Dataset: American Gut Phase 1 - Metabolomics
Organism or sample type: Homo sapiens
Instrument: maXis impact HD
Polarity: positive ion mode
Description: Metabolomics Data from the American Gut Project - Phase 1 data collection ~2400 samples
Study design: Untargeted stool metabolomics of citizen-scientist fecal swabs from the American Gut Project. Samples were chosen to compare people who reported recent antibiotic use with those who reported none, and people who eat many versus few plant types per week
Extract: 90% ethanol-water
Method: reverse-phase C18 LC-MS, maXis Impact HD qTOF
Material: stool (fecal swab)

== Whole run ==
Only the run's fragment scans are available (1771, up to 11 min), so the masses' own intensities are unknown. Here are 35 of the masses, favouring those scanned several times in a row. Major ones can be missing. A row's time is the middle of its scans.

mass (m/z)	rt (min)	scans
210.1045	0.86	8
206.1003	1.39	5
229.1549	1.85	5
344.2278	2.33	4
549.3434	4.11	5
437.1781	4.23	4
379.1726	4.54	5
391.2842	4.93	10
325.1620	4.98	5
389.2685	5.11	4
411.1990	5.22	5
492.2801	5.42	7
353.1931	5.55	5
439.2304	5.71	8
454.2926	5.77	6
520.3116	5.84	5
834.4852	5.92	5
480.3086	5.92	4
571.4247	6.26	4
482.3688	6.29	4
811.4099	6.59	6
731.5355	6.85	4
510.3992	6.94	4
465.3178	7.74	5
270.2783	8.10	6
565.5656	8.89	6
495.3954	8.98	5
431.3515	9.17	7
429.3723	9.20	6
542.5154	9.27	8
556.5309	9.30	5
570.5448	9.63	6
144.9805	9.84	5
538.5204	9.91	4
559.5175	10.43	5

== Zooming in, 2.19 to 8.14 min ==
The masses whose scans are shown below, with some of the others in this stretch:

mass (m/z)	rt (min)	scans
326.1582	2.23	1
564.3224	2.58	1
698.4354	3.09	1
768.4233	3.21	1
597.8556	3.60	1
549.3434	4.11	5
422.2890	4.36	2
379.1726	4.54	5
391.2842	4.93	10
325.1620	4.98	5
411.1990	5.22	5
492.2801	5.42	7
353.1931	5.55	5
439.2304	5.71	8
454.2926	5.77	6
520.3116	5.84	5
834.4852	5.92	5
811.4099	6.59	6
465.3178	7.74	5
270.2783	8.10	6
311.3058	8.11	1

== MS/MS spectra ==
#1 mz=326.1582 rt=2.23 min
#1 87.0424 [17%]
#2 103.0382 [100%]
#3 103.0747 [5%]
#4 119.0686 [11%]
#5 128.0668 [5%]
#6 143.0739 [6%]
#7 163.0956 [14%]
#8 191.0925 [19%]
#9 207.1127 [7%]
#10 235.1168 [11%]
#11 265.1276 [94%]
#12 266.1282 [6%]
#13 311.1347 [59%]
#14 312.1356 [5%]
Ion formula probably C14H25NNaO6+. Another ion of the same compound would help confirm this. Confidence 0.68.
Peak formulas, by exact mass:
- 103.0382: C4H7O3+
- 103.0747: C5H11O2+
- 163.0956: C7H15O4+
- 191.0925: C11H13NO2+•
- 235.1168: C10H19O6+ (loss of C4H6NNa)

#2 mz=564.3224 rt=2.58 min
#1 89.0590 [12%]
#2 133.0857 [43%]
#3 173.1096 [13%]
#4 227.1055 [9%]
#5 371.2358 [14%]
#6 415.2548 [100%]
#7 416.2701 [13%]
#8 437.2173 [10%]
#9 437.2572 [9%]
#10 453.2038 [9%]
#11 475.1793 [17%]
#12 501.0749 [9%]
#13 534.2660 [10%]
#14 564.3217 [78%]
Ion formula probably C27H50NO9S+. This spectrum alone may not be enough to confirm it. Confidence 0.59.
Peak formulas, by exact mass:
- 89.0590: C4H9O2+
- 133.0857: C6H13O3+
- 227.1055: C15H15O2+
- 437.2173: C20H37O8S+
- 437.2572: C21H41O7S+
- 564.3217: C27H50NO9S+ (precursor)

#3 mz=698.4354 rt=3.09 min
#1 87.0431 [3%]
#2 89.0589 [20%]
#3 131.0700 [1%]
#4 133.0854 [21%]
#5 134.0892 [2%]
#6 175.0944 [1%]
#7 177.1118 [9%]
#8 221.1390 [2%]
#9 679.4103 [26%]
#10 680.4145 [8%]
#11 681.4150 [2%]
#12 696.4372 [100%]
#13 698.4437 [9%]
Tentatively HO-PEG15-OH, OCCOCCOCCOCCOCCOCCOCCOCCOCCOCCOCCOCCOCCOCCOCCO (C30H62O16, [M+NH4]+). What was isolated is the M+2 isotope of that ion. Confidence 0.52.

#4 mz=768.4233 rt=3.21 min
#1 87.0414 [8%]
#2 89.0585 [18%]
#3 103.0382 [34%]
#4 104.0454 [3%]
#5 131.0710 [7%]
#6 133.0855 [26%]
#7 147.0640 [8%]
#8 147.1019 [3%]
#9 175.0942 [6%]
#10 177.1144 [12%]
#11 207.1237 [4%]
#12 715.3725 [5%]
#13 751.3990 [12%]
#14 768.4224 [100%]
Ion formula probably C32H66NO19+. Confidence 0.51.
Peak formulas, by exact mass:
- 89.0585: C4H9O2+
- 103.0382: C4H7O3+
- 131.0710: C6H11O3+
- 133.0855: C6H13O3+
- 147.0640: C6H11O4+
- 147.1019: C7H15O3+
- 207.1237: C12H17NO2+•
- 715.3725: C32H59O17+ (loss of 2 H2O + NH3)
- 751.3990: C32H63O19+ (loss of NH3)
- 768.4224: C32H66NO19+ (precursor)

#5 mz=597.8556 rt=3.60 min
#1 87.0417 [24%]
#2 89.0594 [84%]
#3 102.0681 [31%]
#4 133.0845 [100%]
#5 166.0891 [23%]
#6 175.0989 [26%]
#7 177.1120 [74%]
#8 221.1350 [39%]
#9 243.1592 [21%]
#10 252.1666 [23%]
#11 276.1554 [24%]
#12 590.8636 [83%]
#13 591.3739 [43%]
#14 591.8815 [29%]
By mass alone: 89.0594 C4H9O2+. Often a marker: 89.0594 (polyethylene glycol unit); isomers are possible.

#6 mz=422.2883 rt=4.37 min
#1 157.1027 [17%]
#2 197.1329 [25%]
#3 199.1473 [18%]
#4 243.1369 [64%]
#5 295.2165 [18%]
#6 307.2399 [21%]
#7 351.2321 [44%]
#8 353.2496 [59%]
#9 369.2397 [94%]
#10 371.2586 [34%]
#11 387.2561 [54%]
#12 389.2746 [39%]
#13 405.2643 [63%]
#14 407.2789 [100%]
Composition C24H40NO5+; not identified further. A better scan would help confirm this.

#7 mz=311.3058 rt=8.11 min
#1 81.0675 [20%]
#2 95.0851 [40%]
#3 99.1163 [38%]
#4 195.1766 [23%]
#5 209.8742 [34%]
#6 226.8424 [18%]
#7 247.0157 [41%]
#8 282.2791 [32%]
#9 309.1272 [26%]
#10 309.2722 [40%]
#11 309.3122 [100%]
Ion formula probably C19H39N2O+. Another ion of the same compound would help confirm this.

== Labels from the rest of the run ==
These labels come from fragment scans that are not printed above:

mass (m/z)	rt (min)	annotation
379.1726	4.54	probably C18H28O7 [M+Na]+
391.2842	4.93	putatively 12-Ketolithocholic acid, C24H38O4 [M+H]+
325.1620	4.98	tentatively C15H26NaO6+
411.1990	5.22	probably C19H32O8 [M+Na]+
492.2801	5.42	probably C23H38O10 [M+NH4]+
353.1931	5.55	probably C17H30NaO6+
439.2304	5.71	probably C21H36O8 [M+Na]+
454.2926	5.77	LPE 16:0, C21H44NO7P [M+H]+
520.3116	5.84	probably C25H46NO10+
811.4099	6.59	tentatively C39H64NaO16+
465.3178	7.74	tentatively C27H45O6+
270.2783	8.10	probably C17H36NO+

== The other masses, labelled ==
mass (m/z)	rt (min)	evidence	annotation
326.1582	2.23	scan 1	tentatively C14H25NNaO6+
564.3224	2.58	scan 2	tentatively C27H50NO9S+
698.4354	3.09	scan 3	perhaps an isotope peak of C30H66NO16+
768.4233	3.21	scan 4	tentatively C32H66NO19+
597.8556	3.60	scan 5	unknown
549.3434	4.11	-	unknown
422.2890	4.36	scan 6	probably C24H40NO5+
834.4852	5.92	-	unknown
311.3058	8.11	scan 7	tentatively C19H39N2O+